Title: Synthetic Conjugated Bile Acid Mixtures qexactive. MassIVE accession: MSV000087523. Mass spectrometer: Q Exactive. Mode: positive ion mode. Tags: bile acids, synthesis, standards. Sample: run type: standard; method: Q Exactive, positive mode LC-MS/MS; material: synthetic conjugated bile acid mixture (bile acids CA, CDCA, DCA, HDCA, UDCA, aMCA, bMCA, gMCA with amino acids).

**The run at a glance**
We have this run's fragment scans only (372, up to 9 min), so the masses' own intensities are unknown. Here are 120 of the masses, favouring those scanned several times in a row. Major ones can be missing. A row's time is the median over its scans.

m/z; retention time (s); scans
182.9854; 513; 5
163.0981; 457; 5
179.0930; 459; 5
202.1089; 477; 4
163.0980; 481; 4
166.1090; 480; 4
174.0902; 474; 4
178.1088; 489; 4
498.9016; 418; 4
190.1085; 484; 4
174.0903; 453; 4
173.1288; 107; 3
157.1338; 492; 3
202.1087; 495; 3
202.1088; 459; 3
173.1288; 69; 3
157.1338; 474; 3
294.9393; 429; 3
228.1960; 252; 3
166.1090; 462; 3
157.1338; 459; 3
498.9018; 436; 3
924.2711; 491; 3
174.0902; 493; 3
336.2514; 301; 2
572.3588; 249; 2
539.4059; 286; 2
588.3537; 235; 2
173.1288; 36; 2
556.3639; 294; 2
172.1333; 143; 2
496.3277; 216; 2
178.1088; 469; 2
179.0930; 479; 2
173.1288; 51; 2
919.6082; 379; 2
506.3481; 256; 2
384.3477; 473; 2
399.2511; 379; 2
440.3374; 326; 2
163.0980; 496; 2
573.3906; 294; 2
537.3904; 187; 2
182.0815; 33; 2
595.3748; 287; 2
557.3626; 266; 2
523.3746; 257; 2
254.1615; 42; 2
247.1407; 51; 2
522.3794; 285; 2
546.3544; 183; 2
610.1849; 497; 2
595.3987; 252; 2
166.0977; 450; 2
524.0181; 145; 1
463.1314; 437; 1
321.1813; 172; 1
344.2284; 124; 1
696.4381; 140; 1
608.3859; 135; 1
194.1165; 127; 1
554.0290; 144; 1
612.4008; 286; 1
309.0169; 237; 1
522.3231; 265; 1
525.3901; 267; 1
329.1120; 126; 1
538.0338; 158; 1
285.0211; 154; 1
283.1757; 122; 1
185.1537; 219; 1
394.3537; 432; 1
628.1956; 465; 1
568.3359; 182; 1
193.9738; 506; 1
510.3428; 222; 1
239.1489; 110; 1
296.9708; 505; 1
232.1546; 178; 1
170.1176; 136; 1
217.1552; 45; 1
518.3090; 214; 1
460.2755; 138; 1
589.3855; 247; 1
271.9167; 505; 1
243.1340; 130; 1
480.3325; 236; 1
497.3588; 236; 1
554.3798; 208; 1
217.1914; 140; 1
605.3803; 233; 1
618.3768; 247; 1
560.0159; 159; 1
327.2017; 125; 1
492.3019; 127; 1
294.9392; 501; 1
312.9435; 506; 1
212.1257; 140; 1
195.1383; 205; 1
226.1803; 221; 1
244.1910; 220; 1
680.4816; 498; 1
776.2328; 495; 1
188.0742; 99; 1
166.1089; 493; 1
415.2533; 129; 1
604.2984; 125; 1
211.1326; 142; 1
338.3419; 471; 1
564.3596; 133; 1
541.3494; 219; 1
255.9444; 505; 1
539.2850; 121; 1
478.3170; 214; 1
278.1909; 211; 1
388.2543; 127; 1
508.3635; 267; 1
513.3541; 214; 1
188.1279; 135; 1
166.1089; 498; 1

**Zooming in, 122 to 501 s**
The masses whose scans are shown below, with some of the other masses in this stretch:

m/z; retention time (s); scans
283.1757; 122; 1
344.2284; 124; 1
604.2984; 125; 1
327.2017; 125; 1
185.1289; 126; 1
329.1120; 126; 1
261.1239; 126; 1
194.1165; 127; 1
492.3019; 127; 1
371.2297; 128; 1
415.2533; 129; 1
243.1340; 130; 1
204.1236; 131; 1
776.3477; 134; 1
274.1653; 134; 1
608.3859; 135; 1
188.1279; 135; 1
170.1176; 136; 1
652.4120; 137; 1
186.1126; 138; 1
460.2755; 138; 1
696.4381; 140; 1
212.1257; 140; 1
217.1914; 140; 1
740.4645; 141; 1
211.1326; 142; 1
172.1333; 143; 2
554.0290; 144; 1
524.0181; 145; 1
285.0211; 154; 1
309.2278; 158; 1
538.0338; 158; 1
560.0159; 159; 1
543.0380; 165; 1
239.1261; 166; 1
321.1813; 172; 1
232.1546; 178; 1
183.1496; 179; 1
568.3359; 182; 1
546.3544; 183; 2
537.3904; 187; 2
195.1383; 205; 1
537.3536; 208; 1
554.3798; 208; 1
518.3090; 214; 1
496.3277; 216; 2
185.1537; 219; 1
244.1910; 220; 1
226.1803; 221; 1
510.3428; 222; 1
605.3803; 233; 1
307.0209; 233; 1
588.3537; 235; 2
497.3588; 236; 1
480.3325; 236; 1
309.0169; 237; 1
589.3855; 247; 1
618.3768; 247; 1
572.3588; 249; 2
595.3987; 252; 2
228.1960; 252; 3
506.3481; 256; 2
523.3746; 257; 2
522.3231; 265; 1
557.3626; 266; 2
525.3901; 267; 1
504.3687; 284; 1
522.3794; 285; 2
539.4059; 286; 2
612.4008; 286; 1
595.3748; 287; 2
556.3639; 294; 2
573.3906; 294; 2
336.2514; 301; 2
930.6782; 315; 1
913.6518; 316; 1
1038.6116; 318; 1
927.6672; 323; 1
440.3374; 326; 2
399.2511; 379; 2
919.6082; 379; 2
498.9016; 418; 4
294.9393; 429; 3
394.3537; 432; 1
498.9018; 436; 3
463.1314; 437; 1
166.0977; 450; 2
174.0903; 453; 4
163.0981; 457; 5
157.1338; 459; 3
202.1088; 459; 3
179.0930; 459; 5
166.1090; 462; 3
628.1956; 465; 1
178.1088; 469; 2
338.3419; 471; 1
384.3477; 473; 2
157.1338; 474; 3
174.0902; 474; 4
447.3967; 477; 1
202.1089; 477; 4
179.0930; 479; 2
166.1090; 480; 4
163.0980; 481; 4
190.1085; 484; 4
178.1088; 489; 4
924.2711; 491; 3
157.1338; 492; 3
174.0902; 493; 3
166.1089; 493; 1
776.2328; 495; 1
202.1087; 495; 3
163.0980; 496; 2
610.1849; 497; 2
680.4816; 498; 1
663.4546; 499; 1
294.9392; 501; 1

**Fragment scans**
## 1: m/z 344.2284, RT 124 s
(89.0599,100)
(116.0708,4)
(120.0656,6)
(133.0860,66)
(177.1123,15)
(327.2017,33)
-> heptaethylene glycol, OCCOCCOCCOCCOCCOCCOCCO; C14H30O8, [M+NH4]+. No standard was run. Estimated probability 0.96. Class: Organooxygen compounds.
Fragment ions:
89.0599 C4H9O2+ from *CCOCCO
133.0860 C6H13O3+ from *CCOCCOCCO
177.1123 C8H17O4+ from *CCOCCOCCOCCO
327.2017 C14H31O8+ (NH3 lost)
Candidates for C14H30O8 [M+NH4]+, with the chance of each:
0.96 heptaethylene glycol, OCCOCCOCCOCCOCCOCCOCCO
0.04 none of these

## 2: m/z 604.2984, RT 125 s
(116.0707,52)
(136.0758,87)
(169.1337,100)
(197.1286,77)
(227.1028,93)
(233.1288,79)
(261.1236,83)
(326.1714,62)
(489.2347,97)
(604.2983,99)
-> Likely beta-casochemotide-1, CC(C)C(NC(=O)C1CCCN1C(=O)C(N)Cc1ccc(O)cc1)C(=O)NC(CCC(=O)O)C(=O)N1CCCC1C(=O)O or a close isomer (C29H41N5O9, [M+H]+). Estimated probability 0.79.
Fragment ions:
116.0707 C5H10NO2+
136.0758 C8H10NO+
169.1337 C9H17N2O+
197.1286 C10H17N2O2+
227.1028 C10H15N2O4+
233.1288 C13H17N2O2+
261.1236 C14H17N2O3+
326.1714 C15H24N3O5+
489.2347 C24H33N4O7+
604.2983 C29H42N5O9+ precursor

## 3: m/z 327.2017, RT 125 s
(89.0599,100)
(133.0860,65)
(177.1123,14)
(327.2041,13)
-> Comes out with scan 1, and together they fit one molecule, C14H30O8, as [M+NH4]+ there and [M+H]+ here. So this ion is probably C14H31O8+.
Fragment ions:
89.0599 C4H9O2+
133.0860 C6H13O3+
177.1123 C8H17O4+
327.2041 C14H31O8+ precursor

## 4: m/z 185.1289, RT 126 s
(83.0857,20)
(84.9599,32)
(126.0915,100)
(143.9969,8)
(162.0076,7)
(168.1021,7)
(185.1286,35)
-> Likely formula C9H16N2O2 ([M+H]+, ion C9H17N2O2+). Estimated probability 0.74.
Fragment ions:
83.0857 C6H11+
126.0915 C7H12NO+ (C2H5NO lost)
168.1021 C9H14NO2+ (NH3 lost)
185.1286 C9H17N2O2+ precursor

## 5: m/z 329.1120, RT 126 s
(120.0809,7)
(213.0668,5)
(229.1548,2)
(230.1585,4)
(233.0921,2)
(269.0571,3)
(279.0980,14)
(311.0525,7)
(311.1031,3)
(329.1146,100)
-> Low-mass fragments fit 120.0809 C8H10N+. No formula scored well. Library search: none.

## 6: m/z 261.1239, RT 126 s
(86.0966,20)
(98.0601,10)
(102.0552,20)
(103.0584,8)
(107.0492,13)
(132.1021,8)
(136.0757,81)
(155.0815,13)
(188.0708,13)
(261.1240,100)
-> [M+H]+ of C14H16N2O3; a weak lead is cyclo(tyrosyl-prolyl), O=C1NC(Cc2ccc(O)cc2)C(=O)N2CCCC12 or something close to it. Estimated probability 0.63.
Fragment ions:
86.0966 C5H12N+
98.0601 C5H8NO+
102.0552 C4H8NO2+
107.0492 C7H7O+
136.0757 C8H10NO+
155.0815 C7H11N2O2+
188.0708 C11H10NO2+ (C3H7NO lost)
261.1240 C14H17N2O3+ precursor

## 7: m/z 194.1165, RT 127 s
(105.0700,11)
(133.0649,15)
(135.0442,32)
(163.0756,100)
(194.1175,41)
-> Composition C11H16NO2+; not identified further. Estimated probability 0.92.
Fragment ions:
105.0700 C8H9+ (C3H7NO2 lost)
133.0649 C9H9O+ (C2H7NO lost)
135.0442 C8H7O2+ (C3H9N lost)
163.0756 C10H11O2+ (CH5N lost)
194.1175 C11H16NO2+ precursor

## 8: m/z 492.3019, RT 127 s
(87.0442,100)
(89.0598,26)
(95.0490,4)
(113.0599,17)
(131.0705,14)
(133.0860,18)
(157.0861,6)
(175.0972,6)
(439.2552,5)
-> [M+NH4]+ of C20H42O12; a weak lead is OCCOCCOCCOCCOCCOOCCOCCOCCOCCOCCO or something close to it. Estimated probability 0.52.
Fragment ions:
87.0442 C4H7O2+
89.0598 C4H9O2+
95.0490 C6H7O+
113.0599 C6H9O2+
131.0705 C6H11O3+
133.0860 C6H13O3+
157.0861 C8H13O3+
175.0972 C8H15O4+
439.2552 C20H39O10+ (2 H2O + NH3 lost)
Candidates for C20H42O12 [M+NH4]+, with the chance of each:
0.20 OCCOCCOCCOCCOCCOOCCOCCOCCOCCOCCO
0.80 none of these

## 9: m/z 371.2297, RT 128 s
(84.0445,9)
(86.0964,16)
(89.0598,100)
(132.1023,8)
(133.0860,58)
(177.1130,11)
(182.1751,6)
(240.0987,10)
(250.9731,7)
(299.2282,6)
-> Low-mass fragments fit 133.0860 C6H13O3+, 132.1023 C6H14NO2+, 89.0598 C4H9O2+, 86.0964 C5H12N+, 84.0445 C4H6NO+. Candidate ion formulas, none certain: C17H31N4O5+, score 0.30. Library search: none.

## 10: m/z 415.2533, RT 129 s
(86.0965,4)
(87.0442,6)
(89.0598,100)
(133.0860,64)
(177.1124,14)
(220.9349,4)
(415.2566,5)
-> Nonaethylene glycol, OCCOCCOCCOCCOCCOCCOCCOCCOCCO; C18H38O10, [M+H]+. No standard was run. Estimated probability 0.91. Class: Organooxygen compounds.
Fragment ions:
87.0442 C4H7O2+
89.0598 C4H9O2+ from *CCOCCO
133.0860 C6H13O3+ from *CCOCCOCCO
177.1124 C8H17O4+ from *CCOCCOCCOCCO
415.2566 C18H39O10+ precursor
Candidates for C18H38O10 [M+H]+, with the chance of each:
0.91 Nonaethylene glycol, OCCOCCOCCOCCOCCOCCOCCOCCOCCO
0.09 none of these

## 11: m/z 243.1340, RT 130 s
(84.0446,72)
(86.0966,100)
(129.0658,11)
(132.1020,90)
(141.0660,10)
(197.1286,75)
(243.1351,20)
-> Likely formula C11H18N2O4 ([M+H]+, ion C11H19N2O4+). Estimated probability 0.83.
Fragment ions:
84.0446 C4H6NO+
86.0966 C5H12N+
129.0658 C5H9N2O2+
132.1020 C6H14NO2+
141.0660 C6H9N2O2+
197.1286 C10H17N2O2+ (CH2O2 lost)
243.1351 C11H19N2O4+ precursor
Candidates for C11H18N2O4 [M+H]+, with the chance of each:
0.07 3-(5-butan-2-yl-3,6-dioxopiperazin-2-yl)propanoic acid, CCC(C)C1NC(=O)C(CCC(=O)O)NC1=O
0.06 PyroglutamylIsoleucine, CCC(C)C(NC(=O)C1CCC(=O)N1)C(=O)O
0.05 Pyroglutamylleucine, CC(C)CC(NC(=O)C1CCC(=O)N1)C(=O)O
0.82 none of these

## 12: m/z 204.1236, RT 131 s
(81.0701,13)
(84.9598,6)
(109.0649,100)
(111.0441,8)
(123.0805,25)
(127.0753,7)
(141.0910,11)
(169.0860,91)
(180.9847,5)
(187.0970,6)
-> Likely formula C9H14O4 ([M+NH4]+, ion C9H18NO4+). Estimated probability 0.97.
Fragment ions:
81.0701 C6H9+
109.0649 C7H9O+
111.0441 C6H7O2+
123.0805 C8H11O+
127.0753 C7H11O2+ (C2H7NO2 lost)
141.0910 C8H13O2+ (CH5NO2 lost)
169.0860 C9H13O3+ (H2O + NH3 lost)
187.0970 C9H15O4+ (NH3 lost)
Candidates for C9H14O4 [M+NH4]+, with the chance of each:
0.06 3-(2,2-dimethyl-5-oxooxolan-3-yl)propanoic acid, CC1(C)OC(=O)CC1CCC(=O)O
0.04 3-hydroxy-5,5-dimethyl-3-(2-oxopropyl)oxolan-2-one, CC(=O)CC1(O)CC(C)(C)OC1=O
0.90 none of these

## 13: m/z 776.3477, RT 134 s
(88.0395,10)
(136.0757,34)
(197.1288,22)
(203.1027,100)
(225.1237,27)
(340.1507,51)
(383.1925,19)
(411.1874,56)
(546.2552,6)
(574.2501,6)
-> Likely formula C35H49N7O13 ([M+H]+, ion C35H50N7O13+). Estimated probability 0.93. Class: Polypeptides.
Fragment ions:
88.0395 C3H6NO2+
136.0757 C8H10NO+
197.1288 C10H17N2O2+
203.1027 C8H15N2O4+
225.1237 C11H17N2O3+
340.1507 C15H22N3O6+
Candidates for C35H49N7O13 [M+H]+, with the chance of each:
0.10 CC(C)CC(NC(=O)C1CCC(=O)N1)C(=O)NC(CC(=O)O)C(=O)NC(C)C(=O)NC(Cc1ccc(O)cc1)C(=O)N1CCCC1C(=O)NC(CO)C(=O)O (in silico)
0.90 none of these

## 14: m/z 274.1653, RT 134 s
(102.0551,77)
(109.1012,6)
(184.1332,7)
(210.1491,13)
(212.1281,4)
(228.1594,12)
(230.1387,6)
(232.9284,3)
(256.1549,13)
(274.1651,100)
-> Likely formula C13H23NO5 ([M+H]+, ion C13H24NO5+). Estimated probability 0.75.
Fragment ions:
102.0551 C4H8NO2+
109.1012 C8H13+
184.1332 C10H18NO2+ (C3H6O3 lost)
210.1491 C12H20NO2+ (CH2O2 + H2O lost)
212.1281 C11H18NO3+ (C2H6O2 lost)
228.1594 C12H22NO3+ (CH2O2 lost)
230.1387 C11H20NO4+ (C2H4O lost)
256.1549 C13H22NO4+ (H2O lost)
274.1651 C13H24NO5+ precursor

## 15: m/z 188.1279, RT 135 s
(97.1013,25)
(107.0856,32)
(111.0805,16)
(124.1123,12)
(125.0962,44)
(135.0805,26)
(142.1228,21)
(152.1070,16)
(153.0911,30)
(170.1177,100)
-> [M+H]+ of C9H17NO3; best candidate, uncertain: 9-amino-9-oxononanoic acid, NC(=O)CCCCCCCC(=O)O. Estimated probability 0.53.
Fragment ions:
97.1013 C7H13+ (C2H5NO3 lost)
107.0856 C8H11+
111.0805 C7H11O+ (C2H7NO2 lost)
124.1123 C8H14N+ (CH2O2 + H2O lost)
125.0962 C8H13O+ (CH5NO2 lost)
135.0805 C9H11O+ (2 H2O + NH3 lost)
142.1228 C8H16NO+ (CH2O2 lost)
152.1070 C9H14NO+ (2 H2O lost)
153.0911 C9H13O2+ (H2O + NH3 lost)
170.1177 C9H16NO2+ (H2O lost)
Candidates for C9H17NO3 [M+H]+, with the chance of each:
0.53 9-amino-9-oxononanoic acid, NC(=O)CCCCCCCC(=O)O
0.07 8-amino-7-oxononanoic acid, CC(N)C(=O)CCCCCC(=O)O
0.05 8-amino-2-methyl-8-oxooctanoic acid, CC(CCCCCC(N)=O)C(=O)O
0.35 none of these

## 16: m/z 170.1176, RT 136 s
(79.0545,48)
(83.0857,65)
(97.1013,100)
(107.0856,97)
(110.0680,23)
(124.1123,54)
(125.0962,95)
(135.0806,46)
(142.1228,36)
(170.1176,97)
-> Elutes with scan 15, and together they fit one molecule, C9H17NO3, as [M+H]+ there and [M+H-H2O]+ here. So this ion is probably C9H16NO2+.
Fragment ions:
79.0545 C6H7+ (C3H9NO2 lost)
83.0857 C6H11+ (C3H5NO2 lost)
97.1013 C7H13+ (C2H3NO2 lost)
107.0856 C8H11+ (CH5NO2 lost)
124.1123 C8H14N+ (CH2O2 lost)
125.0962 C8H13O+ (CH3NO lost)
135.0806 C9H11O+ (H2O + NH3 lost)
142.1228 C8H16NO+ (CO lost)
170.1176 C9H16NO2+ precursor

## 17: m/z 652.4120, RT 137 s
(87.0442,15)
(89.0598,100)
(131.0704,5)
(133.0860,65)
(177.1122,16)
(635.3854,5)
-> C28H58O15, [M+NH4]+: HO-PEG14-OH or an isomer (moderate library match). OCCOCCOCCOCCOCCOCCOCCOCCOCCOCCOCCOCCOCCOCCO.
Fragment ions:
87.0442 C4H7O2+
89.0598 C4H9O2+
131.0704 C6H11O3+
133.0860 C6H13O3+
177.1122 C8H17O4+
635.3854 C28H59O15+ (NH3 lost)

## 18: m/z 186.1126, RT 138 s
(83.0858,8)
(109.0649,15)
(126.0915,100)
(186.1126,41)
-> Likely formula C9H15NO3 ([M+H]+, ion C9H16NO3+). Estimated probability 0.73.
Fragment ions:
83.0858 C6H11+
109.0649 C7H9O+ (C2H7NO2 lost)
126.0915 C7H12NO+ (C2H4O2 lost)
186.1126 C9H16NO3+ precursor

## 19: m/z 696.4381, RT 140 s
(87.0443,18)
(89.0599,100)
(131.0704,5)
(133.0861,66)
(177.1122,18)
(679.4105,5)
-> [M+NH4]+ of C30H62O16, probably HO-PEG15-OH, OCCOCCOCCOCCOCCOCCOCCOCCOCCOCCOCCOCCOCCOCCOCCO. Estimated probability 0.89. Class: Organooxygen compounds.
Fragment ions:
87.0443 C4H7O2+
89.0599 C4H9O2+ from *CCOCCO
131.0704 C6H11O3+
133.0861 C6H13O3+ from *CCOCCOCCO
177.1122 C8H17O4+ from *CCOCCOCCOCCO
679.4105 C30H63O16+ (NH3 lost)
Candidates for C30H62O16 [M+NH4]+, with the chance of each:
0.89 HO-PEG15-OH, OCCOCCOCCOCCOCCOCCOCCOCCOCCOCCOCCOCCOCCOCCOCCO
0.11 none of these

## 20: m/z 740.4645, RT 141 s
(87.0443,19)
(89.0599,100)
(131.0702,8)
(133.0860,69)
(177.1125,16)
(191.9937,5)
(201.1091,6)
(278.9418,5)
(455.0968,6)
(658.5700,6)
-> [M+NH4]+ of C32H66O17, probably HO-PEG16-OH, OCCOCCOCCOCCOCCOCCOCCOCCOCCOCCOCCOCCOCCOCCOCCOCCO. Estimated probability 0.82. Class: Organooxygen compounds.
Fragment ions:
87.0443 C4H7O2+
89.0599 C4H9O2+ from *CCOCCO
131.0702 C6H11O3+
133.0860 C6H13O3+ from *CCOCCOCCO
177.1125 C8H17O4+ from *CCOCCOCCOCCO
Candidates for C32H66O17 [M+NH4]+, with the chance of each:
0.82 HO-PEG16-OH, OCCOCCOCCOCCOCCOCCOCCOCCOCCOCCOCCOCCOCCOCCOCCOCCO
0.18 none of these

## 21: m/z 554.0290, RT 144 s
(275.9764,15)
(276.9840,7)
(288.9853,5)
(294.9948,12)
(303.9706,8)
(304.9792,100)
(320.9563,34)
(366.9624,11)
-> Likely inorganic or metal-containing ion. Estimated probability 0.80.

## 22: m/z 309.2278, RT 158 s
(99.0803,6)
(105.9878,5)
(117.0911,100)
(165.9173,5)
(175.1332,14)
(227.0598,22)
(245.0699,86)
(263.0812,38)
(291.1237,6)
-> Likely formula C15H32O6 ([M+H]+, ion C15H33O6+).

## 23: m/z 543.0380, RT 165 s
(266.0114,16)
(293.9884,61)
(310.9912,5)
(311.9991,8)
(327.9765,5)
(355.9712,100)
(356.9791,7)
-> Likely inorganic or metal-containing ion. Estimated probability 0.80.

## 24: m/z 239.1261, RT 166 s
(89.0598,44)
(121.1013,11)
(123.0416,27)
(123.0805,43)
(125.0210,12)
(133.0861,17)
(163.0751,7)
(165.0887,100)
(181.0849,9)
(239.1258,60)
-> Likely formula C11H20O4 ([M+Na]+, ion C11H20NaO4+). Estimated probability 0.85.
Fragment ions:
89.0598 C4H9O2+
121.1013 C9H13+
123.0416 C5H8NaO2+
123.0805 C8H11O+
125.0210 C4H6NaO3+
133.0861 C6H13O3+
165.0887 C8H14NaO2+ (C3H6O2 lost)
239.1258 C11H20NaO4+ precursor

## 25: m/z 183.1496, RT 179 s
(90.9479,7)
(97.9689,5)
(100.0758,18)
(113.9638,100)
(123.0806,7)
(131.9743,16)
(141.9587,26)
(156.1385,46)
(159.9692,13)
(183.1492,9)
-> Tentative composition C10H19N2O+. The call may need more than this one scan. Much of the strong signal is not assigned to this ion.

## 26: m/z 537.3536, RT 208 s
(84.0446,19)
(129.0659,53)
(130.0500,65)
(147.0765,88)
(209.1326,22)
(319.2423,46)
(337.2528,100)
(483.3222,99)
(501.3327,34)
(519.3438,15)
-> C29H48N2O7, seen as [M+H]+. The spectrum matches Gln-CA, CC(CCC(=O)NC(CCC(N)=O)C(=O)O)C1CCC2C3C(O)CC4CC(O)CCC4(C)C3CC(O)C12C (MSI level 2).
Fragment ions:
84.0446 C4H6NO+
129.0659 C5H9N2O2+
130.0500 C5H8NO3+ from *C(CCC(N)=O)C(=O)O
147.0765 C5H11N2O3+ from *NC(CCC(N)=O)C(=O)O
209.1326 C16H17+
483.3222 C29H43N2O4+ (3 H2O lost)
501.3327 C29H45N2O5+ (2 H2O lost)
519.3438 C29H47N2O6+ (H2O lost)

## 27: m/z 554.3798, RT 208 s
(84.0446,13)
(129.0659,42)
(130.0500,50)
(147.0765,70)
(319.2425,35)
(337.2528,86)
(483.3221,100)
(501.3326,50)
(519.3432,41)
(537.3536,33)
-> Appears at about the same time as scan 26, and together they fit one molecule, C29H48N2O7, as [M+H]+ there and [M+NH4]+ here. [M+NH4]+ of C29H48N2O7; best candidate, uncertain: Gln-CA, CC(CCC(=O)NC(CCC(N)=O)C(=O)O)C1CCC2C3C(O)CC4CC(O)CCC4(C)C3CC(O)C12C. Estimated probability 0.63. Class: Steroids and steroid derivatives.
Fragment ions:
84.0446 C4H6NO+
129.0659 C5H9N2O2+
130.0500 C5H8NO3+
147.0765 C5H11N2O3+
483.3221 C29H43N2O4+
501.3326 C29H45N2O5+ (2 H2O + NH3 lost)
519.3432 C29H47N2O6+ (H2O + NH3 lost)
537.3536 C29H49N2O7+ (NH3 lost)
Candidates for C29H48N2O7 [M+NH4]+, with the chance of each:
0.63 Gln-CA, CC(CCC(=O)NC(CCC(N)=O)C(=O)O)C1CCC2C3C(O)CC4CC(O)CCC4(C)C3CC(O)C12C
0.37 none of these

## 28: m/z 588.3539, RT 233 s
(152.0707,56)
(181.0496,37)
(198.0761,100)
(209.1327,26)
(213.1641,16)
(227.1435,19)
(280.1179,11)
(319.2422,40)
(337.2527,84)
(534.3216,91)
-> [M+H]+ of Ldopa-ca (C33H49NO8); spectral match. C1C(O)C2C(CC(O)C3(C)C(C(C)CCC(=O)NC(Cc4ccc(O)c(O)c4)C(=O)O)CCC23)C2(C)CCC(O)CC12.
Fragment ions:
152.0707 C8H10NO2+
181.0496 C9H9O4+ from *C(Cc1ccc(O)c(O)c1)C(=O)O
198.0761 C9H12NO4+ from *NC(Cc1ccc(O)c(O)c1)C(=O)O
209.1327 C16H17+
213.1641 C16H21+
227.1435 C16H19O+
280.1179 C14H18NO5+ from *C(C)CCC(=O)NC(Cc1ccc(O)c(O)c1)C(=O)O
319.2422 C24H31+
337.2527 C24H33O+
534.3216 C33H44NO5+ (3 H2O lost)

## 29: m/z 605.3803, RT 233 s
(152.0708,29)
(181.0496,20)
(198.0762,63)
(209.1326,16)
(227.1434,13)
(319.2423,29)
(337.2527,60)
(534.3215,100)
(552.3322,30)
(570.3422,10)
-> Comes out with scan 28, and together they fit one molecule, C33H49NO8, as [M+H]+ there and [M+NH4]+ here. Likely Ldopa-ca, CC(CCC(=O)NC(Cc1ccc(O)c(O)c1)C(=O)O)C1CCC2C3C(O)CC4CC(O)CCC4(C)C3CC(O)C12C or a close isomer (C33H49NO8, [M+NH4]+). Estimated probability 0.85.
Fragment ions:
152.0708 C8H10NO2+
181.0496 C9H9O4+
198.0762 C9H12NO4+
209.1326 C16H17+
227.1434 C16H19O+
319.2423 C24H31+
337.2527 C24H33O+
534.3215 C33H44NO5+
552.3322 C33H46NO6+ (2 H2O + NH3 lost)
570.3422 C33H48NO7+ (H2O + NH3 lost)
Candidates for C33H49NO8 [M+NH4]+, with the chance of each:
0.28 Ldopa-ca, CC(CCC(=O)NC(Cc1ccc(O)c(O)c1)C(=O)O)C1CCC2C3C(O)CC4CC(O)CCC4(C)C3CC(O)C12C
0.11 LDOPA-gMCA, CC(CCC(=O)NC(Cc1ccc(O)c(O)c1)C(=O)O)C1CCC2C3C(O)C(O)C4CC(O)CCC4(C)C3CCC12C (in silico)
0.61 none of these

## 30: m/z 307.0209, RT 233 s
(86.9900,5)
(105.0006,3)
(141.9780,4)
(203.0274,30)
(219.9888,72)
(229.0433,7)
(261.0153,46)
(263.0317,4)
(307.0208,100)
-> [M+H]+ of C13H10N2O3S2; best candidate, uncertain: O=C(O)C1CSC(c2csc(-c3ccccc3O)n2)=N1. Estimated probability 0.55. Class: Carboxylic acids and derivatives.
Fragment ions:
86.9900 C3H3OS+
105.0006 C3H5O2S+
141.9780 C5H4NS2+
203.0274 C10H7N2OS+
219.9888 C10H6NOS2+ (C3H5NO2 lost)
229.0433 C12H9N2OS+ (CH2O2S lost)
261.0153 C12H9N2OS2+ (CH2O2 lost)
263.0317 C12H11N2OS2+ (CO2 lost)
307.0208 C13H11N2O3S2+ precursor
Candidates for C13H10N2O3S2 [M+H]+, with the chance of each:
0.55 O=C(O)C1CSC(c2csc(-c3ccccc3O)n2)=N1
0.06 C=COc1ccc2nc(C3=NC(C(=O)O)CS3)sc2c1
0.03 O=C(O)C1CSC(C=Cc2nc3ccc(O)cc3s2)=N1
0.36 none of these

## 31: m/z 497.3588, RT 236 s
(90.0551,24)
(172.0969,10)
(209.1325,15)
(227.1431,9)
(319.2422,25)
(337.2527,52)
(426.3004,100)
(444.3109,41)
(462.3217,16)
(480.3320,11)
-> [M+NH4]+ of C27H45NO6; a weak lead is CC(CCC(=O)NCCC(=O)O)C1CCC2C3C(O)CC4CC(O)CCC4(C)C3CC(O)C12C or something close to it. Estimated probability 0.52. Class: Steroids and steroid derivatives.
Fragment ions:
90.0551 C3H8NO2+
172.0969 C8H14NO3+
209.1325 C16H17+
227.1431 C16H19O+
319.2422 C24H31+
337.2527 C24H33O+
426.3004 C27H40NO3+
444.3109 C27H42NO4+ (2 H2O + NH3 lost)
462.3217 C27H44NO5+ (H2O + NH3 lost)
480.3320 C27H46NO6+ (NH3 lost)

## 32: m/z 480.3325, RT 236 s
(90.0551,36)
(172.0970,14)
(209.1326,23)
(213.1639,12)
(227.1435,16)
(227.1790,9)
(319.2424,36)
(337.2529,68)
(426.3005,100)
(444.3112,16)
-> Elutes with scan 31, and the two masses fit one molecule, C27H45NO6, as [M+NH4]+ there and [M+H]+ here. Going by this scan only: C27H45NO6, seen as [M+H]+. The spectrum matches Ala-CA, C1(O)CC2C(C(O)CC3CC(O)CCC32C)C2CCC(C(C)CCC(=O)NC(C)C(=O)O)C12C (MSI level 2).
Fragment ions:
90.0551 C3H8NO2+
172.0970 C8H14NO3+ from *C(C)CCC(=O)NC(C)C(=O)O
209.1326 C16H17+
213.1639 C16H21+
227.1435 C16H19O+
227.1790 C17H23+
319.2424 C24H31+
337.2529 C24H33O+
426.3005 C27H40NO3+ (3 H2O lost)
444.3112 C27H42NO4+ (2 H2O lost)

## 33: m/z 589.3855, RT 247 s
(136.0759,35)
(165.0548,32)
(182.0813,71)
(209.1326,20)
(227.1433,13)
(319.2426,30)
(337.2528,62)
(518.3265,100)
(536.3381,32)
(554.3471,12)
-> Likely Tyr-CA, CC(CCC(=O)NC(Cc1ccc(O)cc1)C(=O)O)C1CCC2C3C(O)CC4CC(O)CCC4(C)C3CC(O)C12C or a close isomer (C33H49NO7, [M+NH4]+). Estimated probability 0.89.
Fragment ions:
136.0759 C8H10NO+
165.0548 C9H9O3+
182.0813 C9H12NO3+
209.1326 C16H17+
227.1433 C16H19O+
319.2426 C24H31+
337.2528 C24H33O+
518.3265 C33H44NO4+
536.3381 C33H46NO5+ (2 H2O + NH3 lost)
554.3471 C33H48NO6+ (H2O + NH3 lost)
Candidates for C33H49NO7 [M+NH4]+, with the chance of each:
0.23 Tyr-CA, CC(CCC(=O)NC(Cc1ccc(O)cc1)C(=O)O)C1CCC2C3C(O)CC4CC(O)CCC4(C)C3CC(O)C12C
0.77 none of these

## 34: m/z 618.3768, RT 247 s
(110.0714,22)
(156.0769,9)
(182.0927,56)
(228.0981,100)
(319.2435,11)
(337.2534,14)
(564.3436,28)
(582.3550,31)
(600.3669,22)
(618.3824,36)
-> Tentative composition C33H52N3O8+. Estimated probability 0.54.
Fragment ions:
110.0714 C5H8N3+
156.0769 C6H10N3O2+
182.0927 C8H12N3O2+
228.0981 C9H14N3O4+
337.2534 C24H33O+
564.3436 C33H46N3O5+ (3 H2O lost)
582.3550 C33H48N3O6+ (2 H2O lost)
600.3669 C33H50N3O7+ (H2O lost)
618.3824 C33H52N3O8+ precursor

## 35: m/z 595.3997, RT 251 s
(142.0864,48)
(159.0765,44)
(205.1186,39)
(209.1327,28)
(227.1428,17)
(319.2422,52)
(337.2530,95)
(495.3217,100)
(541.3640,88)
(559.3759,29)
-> Low-mass fragments fit 159.0765 C6H11N2O3+, 142.0864 C7H12NO2+. No formula scored well. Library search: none.

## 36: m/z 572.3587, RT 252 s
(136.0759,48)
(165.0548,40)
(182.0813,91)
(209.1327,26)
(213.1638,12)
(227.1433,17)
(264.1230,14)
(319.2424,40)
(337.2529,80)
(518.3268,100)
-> Elutes with scan 33, and the two masses fit one molecule, C33H49NO7, as [M+NH4]+ there and [M+H]+ here. Tyr-CA, C33H49NO7, [M+H]+, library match (level 2). SMILES CC(CCC(=O)NC(Cc1ccc(O)cc1)C(=O)O)C1CCC2C3C(O)CC4CC(O)CCC4(C)C3CC(O)C12C Isomers are not excluded.
Fragment ions:
136.0759 C8H10NO+ tyrosine immonium
165.0548 C9H9O3+ from *C(Cc1ccc(O)cc1)C(=O)O
182.0813 C9H12NO3+ from *NC(Cc1ccc(O)cc1)C(=O)O
209.1327 C16H17+
213.1638 C16H21+
227.1433 C16H19O+
264.1230 C14H18NO4+ from *C(C)CCC(=O)NC(Cc1ccc(O)cc1)C(=O)O
319.2424 C24H31+
337.2529 C24H33O+
518.3268 C33H44NO4+ (3 H2O lost)

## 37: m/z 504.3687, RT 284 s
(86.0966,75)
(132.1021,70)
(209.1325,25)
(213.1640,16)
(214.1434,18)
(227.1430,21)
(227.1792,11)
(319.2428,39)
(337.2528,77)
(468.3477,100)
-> Likely Leucocholic acid, CC(C)CC(NC(=O)CCC(C)C1CCC2C3C(O)CC4CC(O)CCC4(C)C3CC(O)C12C)C(=O)O or a close isomer (C30H51NO6, [M+H-H2O]+). Estimated probability 0.72.
Fragment ions:
86.0966 C5H12N+
132.1021 C6H14NO2+
209.1325 C16H17+
213.1640 C16H21+
214.1434 C11H20NO3+
227.1430 C16H19O+
227.1792 C17H23+
468.3477 C30H46NO3+ (2 H2O lost)

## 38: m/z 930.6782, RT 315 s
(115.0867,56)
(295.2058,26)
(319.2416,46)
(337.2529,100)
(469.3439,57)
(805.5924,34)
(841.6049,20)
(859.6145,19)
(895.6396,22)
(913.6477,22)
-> Precursor loses H2O + NH3 to 895.6396. Low-mass fragments fit 115.0867 C5H11N2O+. No formula scored well. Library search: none.

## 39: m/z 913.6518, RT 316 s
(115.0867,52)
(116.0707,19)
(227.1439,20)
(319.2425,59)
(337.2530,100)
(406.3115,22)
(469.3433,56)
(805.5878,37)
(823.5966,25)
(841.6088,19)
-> Low-mass fragments fit 116.0707 C5H10NO2+, 115.0867 C5H11N2O+. No formula scored well. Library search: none.

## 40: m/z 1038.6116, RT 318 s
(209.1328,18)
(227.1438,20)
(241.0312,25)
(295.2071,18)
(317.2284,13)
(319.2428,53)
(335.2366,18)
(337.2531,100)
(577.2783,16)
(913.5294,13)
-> No formula scored well. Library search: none.

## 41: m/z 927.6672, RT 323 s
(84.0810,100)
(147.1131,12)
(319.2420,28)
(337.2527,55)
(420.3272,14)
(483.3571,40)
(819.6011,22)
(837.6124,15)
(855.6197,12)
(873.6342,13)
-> [M+H]+ of C54H90N2O10; best candidate, uncertain: CC(CCC(=O)NCCCCC(NC(=O)CCC(C)C1CCC2C3C(O)CC4CC(O)CCC4(C)C3CC(O)C12C)C(=O)O)C1CCC2C3C(O)CC4CC(O)CCC4(C)C3CC(O)C12C. Estimated probability 0.65. Class: Steroids and steroid derivatives.
Fragment ions:
84.0810 C5H10N+
147.1131 C6H15N2O2+
319.2420 C24H31+
337.2527 C24H33O+
420.3272 C29H42NO+
483.3571 C30H47N2O3+
873.6342 C54H85N2O7+ (3 H2O lost)
Candidates for C54H90N2O10 [M+H]+, with the chance of each:
0.65 CC(CCC(=O)NCCCCC(NC(=O)CCC(C)C1CCC2C3C(O)CC4CC(O)CCC4(C)C3CC(O)C12C)C(=O)O)C1CCC2C3C(O)CC4CC(O)CCC4(C)C3CC(O)C12C
0.35 none of these

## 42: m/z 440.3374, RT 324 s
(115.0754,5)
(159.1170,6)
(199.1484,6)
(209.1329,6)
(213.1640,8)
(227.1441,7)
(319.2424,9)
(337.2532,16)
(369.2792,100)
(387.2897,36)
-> [M+NH4]+ of C25H42O5. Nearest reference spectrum Cholic Acid, Methyl Ester, COC(=O)CCC(C)C1CCC2C3C(O)CC4CC(O)CCC4(C)C3CC(O)C12C; the fit is partial, so an isomer is as likely.
Fragment ions:
115.0754 C6H11O2+
159.1170 C12H15+
199.1484 C15H19+
209.1329 C16H17+
213.1640 C16H21+
337.2532 C24H33O+
369.2792 C25H37O2+
387.2897 C25H39O3+ (2 H2O + NH3 lost)

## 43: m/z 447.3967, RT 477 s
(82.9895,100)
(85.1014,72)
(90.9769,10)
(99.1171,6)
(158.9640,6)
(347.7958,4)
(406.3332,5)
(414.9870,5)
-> Tentative composition C26H56O3P+. Estimated probability 0.56.
Fragment ions:
82.9895 H4O3P+
85.1014 C6H13+
99.1171 C7H15+
Candidates for C26H55O3P [M+H]+, with the chance of each:
0.21 ditridecyl hydrogen phosphite, CCCCCCCCCCCCCOP(O)OCCCCCCCCCCCCC
0.07 didodecyl ethyl phosphite, CCCCCCCCCCCCOP(OCC)OCCCCCCCCCCCC
0.72 none of these

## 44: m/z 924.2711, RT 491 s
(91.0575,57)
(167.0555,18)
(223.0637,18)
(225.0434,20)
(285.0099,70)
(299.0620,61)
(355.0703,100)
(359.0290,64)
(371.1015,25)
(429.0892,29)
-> Likely siloxane background ion. Estimated probability 0.95.

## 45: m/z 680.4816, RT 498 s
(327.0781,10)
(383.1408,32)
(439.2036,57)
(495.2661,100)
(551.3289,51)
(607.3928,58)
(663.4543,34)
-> [M+NH4]+ of C42H63O4P, probably Tris(2,4-di-tert-butylphenyl)phosphate, CC(C)(C)c1ccc(OP(=O)(Oc2ccc(C(C)(C)C)cc2C(C)(C)C)Oc2ccc(C(C)(C)C)cc2C(C)(C)C)c(C(C)(C)C)c1. Estimated probability 0.84. Class: Organic phosphoric acids and derivatives.
Fragment ions:
327.0781 C18H16O4P+
383.1408 C22H24O4P+
439.2036 C26H32O4P+
495.2661 C30H40O4P+
551.3289 C34H48O4P+
607.3928 C38H56O4P+ (C4H11N lost)
663.4543 C42H64O4P+ (NH3 lost)
Candidates for C42H63O4P [M+NH4]+, with the chance of each:
0.84 Tris(2,4-di-tert-butylphenyl)phosphate, CC(C)(C)c1ccc(OP(=O)(Oc2ccc(C(C)(C)C)cc2C(C)(C)C)Oc2ccc(C(C)(C)C)cc2C(C)(C)C)c(C(C)(C)C)c1
0.16 none of these

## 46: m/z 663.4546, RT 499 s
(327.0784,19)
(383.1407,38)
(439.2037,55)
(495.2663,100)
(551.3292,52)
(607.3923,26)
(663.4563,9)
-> Appears at about the same time as scan 45, and the two masses fit one molecule, C42H63O4P, as [M+NH4]+ there and [M+H]+ here. Tris(2,4-di-tert-butylphenyl)phosphate, C42H63O4P, [M+H]+, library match (level 2). SMILES O(c1ccc(C(C)(C)C)cc1C(C)(C)C)P(=O)(Oc1ccc(C(C)(C)C)cc1C(C)(C)C)Oc1ccc(C(C)(C)C)cc1C(C)(C)C No standard was run, so an isomer is possible.
Fragment ions:
383.1407 C22H24O4P+
439.2037 C26H32O4P+
495.2663 C30H40O4P+
551.3292 C34H48O4P+
607.3923 C38H56O4P+ (C4H8 lost)
663.4563 C42H64O4P+ precursor

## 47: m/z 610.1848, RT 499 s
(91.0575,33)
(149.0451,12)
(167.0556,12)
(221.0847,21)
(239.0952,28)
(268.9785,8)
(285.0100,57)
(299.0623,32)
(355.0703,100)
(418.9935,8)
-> Likely siloxane background ion. Estimated probability 0.95.

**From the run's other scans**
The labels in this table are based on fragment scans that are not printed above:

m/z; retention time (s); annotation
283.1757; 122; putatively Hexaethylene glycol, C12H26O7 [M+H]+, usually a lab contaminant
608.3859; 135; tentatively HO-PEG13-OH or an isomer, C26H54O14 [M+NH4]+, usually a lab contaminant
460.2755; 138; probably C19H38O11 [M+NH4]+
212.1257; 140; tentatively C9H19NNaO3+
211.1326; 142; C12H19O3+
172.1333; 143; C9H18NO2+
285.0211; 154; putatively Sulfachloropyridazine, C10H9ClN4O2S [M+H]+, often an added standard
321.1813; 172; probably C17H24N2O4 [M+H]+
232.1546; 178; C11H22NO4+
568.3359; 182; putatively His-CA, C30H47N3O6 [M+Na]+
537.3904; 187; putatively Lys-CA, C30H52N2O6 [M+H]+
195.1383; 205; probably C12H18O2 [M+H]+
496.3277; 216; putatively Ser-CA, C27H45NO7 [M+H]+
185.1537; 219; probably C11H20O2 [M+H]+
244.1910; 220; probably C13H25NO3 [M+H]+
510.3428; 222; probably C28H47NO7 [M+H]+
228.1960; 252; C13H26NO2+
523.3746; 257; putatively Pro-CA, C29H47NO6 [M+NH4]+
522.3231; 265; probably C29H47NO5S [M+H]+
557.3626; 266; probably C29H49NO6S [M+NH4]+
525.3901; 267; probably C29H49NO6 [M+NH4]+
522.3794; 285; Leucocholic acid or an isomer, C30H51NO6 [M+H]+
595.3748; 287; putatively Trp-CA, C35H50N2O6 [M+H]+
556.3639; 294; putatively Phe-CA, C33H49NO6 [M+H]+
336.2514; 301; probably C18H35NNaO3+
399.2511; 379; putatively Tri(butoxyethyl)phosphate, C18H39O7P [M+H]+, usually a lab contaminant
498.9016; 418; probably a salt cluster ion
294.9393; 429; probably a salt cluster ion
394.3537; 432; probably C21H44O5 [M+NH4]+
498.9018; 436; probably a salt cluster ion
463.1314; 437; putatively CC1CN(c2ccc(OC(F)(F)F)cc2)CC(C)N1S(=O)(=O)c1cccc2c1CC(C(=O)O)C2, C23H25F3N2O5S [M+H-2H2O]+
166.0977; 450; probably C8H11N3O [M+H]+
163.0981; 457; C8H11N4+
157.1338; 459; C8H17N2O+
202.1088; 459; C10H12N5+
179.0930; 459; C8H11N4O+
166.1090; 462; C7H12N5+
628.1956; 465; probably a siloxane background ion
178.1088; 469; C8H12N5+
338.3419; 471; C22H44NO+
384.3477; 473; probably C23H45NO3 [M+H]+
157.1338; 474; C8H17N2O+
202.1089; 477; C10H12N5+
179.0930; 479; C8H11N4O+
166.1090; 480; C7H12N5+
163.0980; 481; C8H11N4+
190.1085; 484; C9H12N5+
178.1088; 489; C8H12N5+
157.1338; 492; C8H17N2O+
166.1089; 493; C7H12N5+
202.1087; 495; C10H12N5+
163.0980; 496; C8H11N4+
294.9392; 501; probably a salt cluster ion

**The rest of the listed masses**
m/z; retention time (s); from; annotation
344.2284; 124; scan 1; heptaethylene glycol, C14H30O8 [M+NH4]+, usually a lab contaminant
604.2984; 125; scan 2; likely beta-casochemotide-1 or an isomer, C29H41N5O9 [M+H]+
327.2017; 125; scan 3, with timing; probably [M+H]+ of the molecule that gives 344.2284 (heptaethylene glycol), usually a lab contaminant
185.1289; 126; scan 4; probably C9H16N2O2 [M+H]+
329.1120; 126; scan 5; not assigned
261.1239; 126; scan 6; tentatively cyclo(tyrosyl-prolyl) or an isomer, C14H16N2O3 [M+H]+
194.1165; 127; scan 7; C11H16NO2+
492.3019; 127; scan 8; tentatively OCCOCCOCCOCCOCCOOCCOCCOCCOCCOCCO or an isomer, C20H42O12 [M+NH4]+, usually a lab contaminant
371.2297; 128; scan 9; not assigned
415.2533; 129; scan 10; Nonaethylene glycol, C18H38O10 [M+H]+, usually a lab contaminant
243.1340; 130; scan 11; probably C11H18N2O4 [M+H]+
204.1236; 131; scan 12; probably C9H14O4 [M+NH4]+
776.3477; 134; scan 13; probably C35H49N7O13 [M+H]+
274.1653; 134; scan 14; probably C13H23NO5 [M+H]+
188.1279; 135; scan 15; tentatively 9-amino-9-oxononanoic acid, C9H17NO3 [M+H]+
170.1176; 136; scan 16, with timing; probably [M+H-H2O]+ of the molecule that gives 188.1279 (tentatively 9-amino-9-oxononanoic acid)
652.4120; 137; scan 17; tentatively HO-PEG14-OH or an isomer, C28H58O15 [M+NH4]+, usually a lab contaminant
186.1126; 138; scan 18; probably C9H15NO3 [M+H]+
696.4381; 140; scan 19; likely HO-PEG15-OH, C30H62O16 [M+NH4]+, usually a lab contaminant
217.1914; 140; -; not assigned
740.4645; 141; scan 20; likely HO-PEG16-OH, C32H66O17 [M+NH4]+, usually a lab contaminant
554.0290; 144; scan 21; probably an inorganic or metal-containing ion
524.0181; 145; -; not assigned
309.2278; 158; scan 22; probably C15H32O6 [M+H]+
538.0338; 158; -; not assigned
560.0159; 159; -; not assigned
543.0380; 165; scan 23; probably an inorganic or metal-containing ion
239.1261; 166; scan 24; probably C11H20O4 [M+Na]+
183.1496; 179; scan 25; tentatively C10H19N2O+ (the spectrum may be mixed)
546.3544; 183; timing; probably [M+H]+ of the molecule that gives 568.3359 (putatively His-CA)
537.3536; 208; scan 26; putatively Gln-CA, C29H48N2O7 [M+H]+
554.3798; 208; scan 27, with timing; probably [M+NH4]+ of the molecule that gives 537.3536 (putatively Gln-CA)
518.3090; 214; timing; probably [M+Na]+ of the molecule that gives 496.3277 (putatively Ser-CA)
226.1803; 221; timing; probably [M+H-H2O]+ of the molecule that gives 244.1910 (C13H25NO3)
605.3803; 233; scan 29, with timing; probably [M+NH4]+ of the molecule that gives 588.3537 (putatively Ldopa-ca)
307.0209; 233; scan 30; tentatively O=C(O)C1CSC(c2csc(-c3ccccc3O)n2)=N1, C13H10N2O3S2 [M+H]+
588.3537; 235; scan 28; putatively Ldopa-ca, C33H49NO8 [M+H]+
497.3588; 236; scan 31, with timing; tentatively CC(CCC(=O)NCCC(=O)O)C1CCC2C3C(O)CC4CC(O)CCC4(C)C3CC(O)C12C or an isomer, C27H45NO6 [M+NH4]+, though it may just be [M+NH4]+ of the molecule that gives 480.3325 (putatively Ala-CA)
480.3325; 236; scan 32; putatively Ala-CA, C27H45NO6 [M+H]+
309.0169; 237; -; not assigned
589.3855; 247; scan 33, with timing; probably [M+NH4]+ of the molecule that gives 572.3588 (putatively Tyr-CA)
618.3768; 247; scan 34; tentatively C33H52N3O8+
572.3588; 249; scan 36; putatively Tyr-CA, C33H49NO7 [M+H]+
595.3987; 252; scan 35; not assigned
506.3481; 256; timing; probably [M+H]+ of the molecule that gives 523.3746 (putatively Pro-CA)
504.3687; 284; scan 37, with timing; probably [M+H-H2O]+ of the molecule that gives 522.3794 (Leucocholic acid or an isomer)
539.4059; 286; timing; probably [M+NH4]+ of the molecule that gives 522.3794 (Leucocholic acid or an isomer)
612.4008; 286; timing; probably [M+NH4]+ of the molecule that gives 595.3748 (putatively Trp-CA)
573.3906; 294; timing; probably [M+NH4]+ of the molecule that gives 556.3639 (putatively Phe-CA)
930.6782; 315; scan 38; not assigned
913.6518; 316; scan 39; not assigned
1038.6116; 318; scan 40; not assigned
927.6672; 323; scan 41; tentatively CC(CCC(=O)NCCCCC(NC(=O)CCC(C)C1CCC2C3C(O)CC4CC(O)CCC4(C)C3CC(O)C12C)C(=O)O)C1CCC2C3C(O)CC4CC(O)CCC4(C)C3CC(O)C12C, C54H90N2O10 [M+H]+
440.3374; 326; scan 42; tentatively Cholic Acid, Methyl Ester or an isomer, C25H42O5 [M+NH4]+
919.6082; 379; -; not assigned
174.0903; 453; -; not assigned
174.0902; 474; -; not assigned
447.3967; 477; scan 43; tentatively C26H56O3P+
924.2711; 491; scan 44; probably a siloxane background ion
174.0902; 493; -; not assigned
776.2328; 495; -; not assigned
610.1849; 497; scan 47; probably a siloxane background ion
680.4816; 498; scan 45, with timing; probably [M+NH4]+ of the molecule that gives 663.4546 (putatively Tris(2,4-di-tert-butylphenyl)phosphate), usually a lab contaminant
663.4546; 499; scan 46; putatively Tris(2,4-di-tert-butylphenyl)phosphate, C42H63O4P [M+H]+, usually a lab contaminant

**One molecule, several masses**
- At 124 s, 2 masses probably come from one molecule, heptaethylene glycol (C14H30O8), usually a lab contaminant: 344.2284 [M+NH4]+ and 327.2017 [M+H]+.
- At 135 s, 2 masses probably come from one molecule, tentatively 9-amino-9-oxononanoic acid (C9H17NO3): 188.1279 [M+H]+ and 170.1176 [M+H-H2O]+.
- At 182 s, 2 masses probably come from one molecule, putatively His-CA (C30H47N3O6): 568.3359 [M+Na]+ and 546.3544 [M+H]+.
- At 208 s, 2 masses probably come from one molecule, putatively Gln-CA (C29H48N2O7): 537.3536 [M+H]+ and 554.3798 [M+NH4]+.
- At 216 s, 2 masses probably come from one molecule, putatively Ser-CA (C27H45NO7): 496.3277 [M+H]+ and 518.3090 [M+Na]+.
- At 220 s, 2 masses probably come from one molecule, C13H25NO3: 244.1910 [M+H]+ and 226.1803 [M+H-H2O]+.
- At 235 s, 2 masses probably come from one molecule, putatively Ldopa-ca (C33H49NO8): 588.3537 [M+H]+ and 605.3803 [M+NH4]+.
- At 249 s, 2 masses probably come from one molecule, putatively Tyr-CA (C33H49NO7): 572.3588 [M+H]+ and 589.3855 [M+NH4]+.
- At 257 s, 2 masses probably come from one molecule, putatively Pro-CA (C29H47NO6): 523.3746 [M+NH4]+ and 506.3481 [M+H]+.
- At 285 s, 3 masses probably come from one molecule, Leucocholic acid or an isomer (C30H51NO6): 522.3794 [M+H]+, 539.4059 [M+NH4]+ and 504.3687 [M+H-H2O]+.
- At 287 s, 2 masses probably come from one molecule, putatively Trp-CA (C35H50N2O6): 595.3748 [M+H]+ and 612.4008 [M+NH4]+.
- At 294 s, 2 masses probably come from one molecule, putatively Phe-CA (C33H49NO6): 556.3639 [M+H]+ and 573.3906 [M+NH4]+.
- At 499 s, 2 masses probably come from one molecule, putatively Tris(2,4-di-tert-butylphenyl)phosphate (C42H63O4P), usually a lab contaminant: 663.4546 [M+H]+ and 680.4816 [M+NH4]+.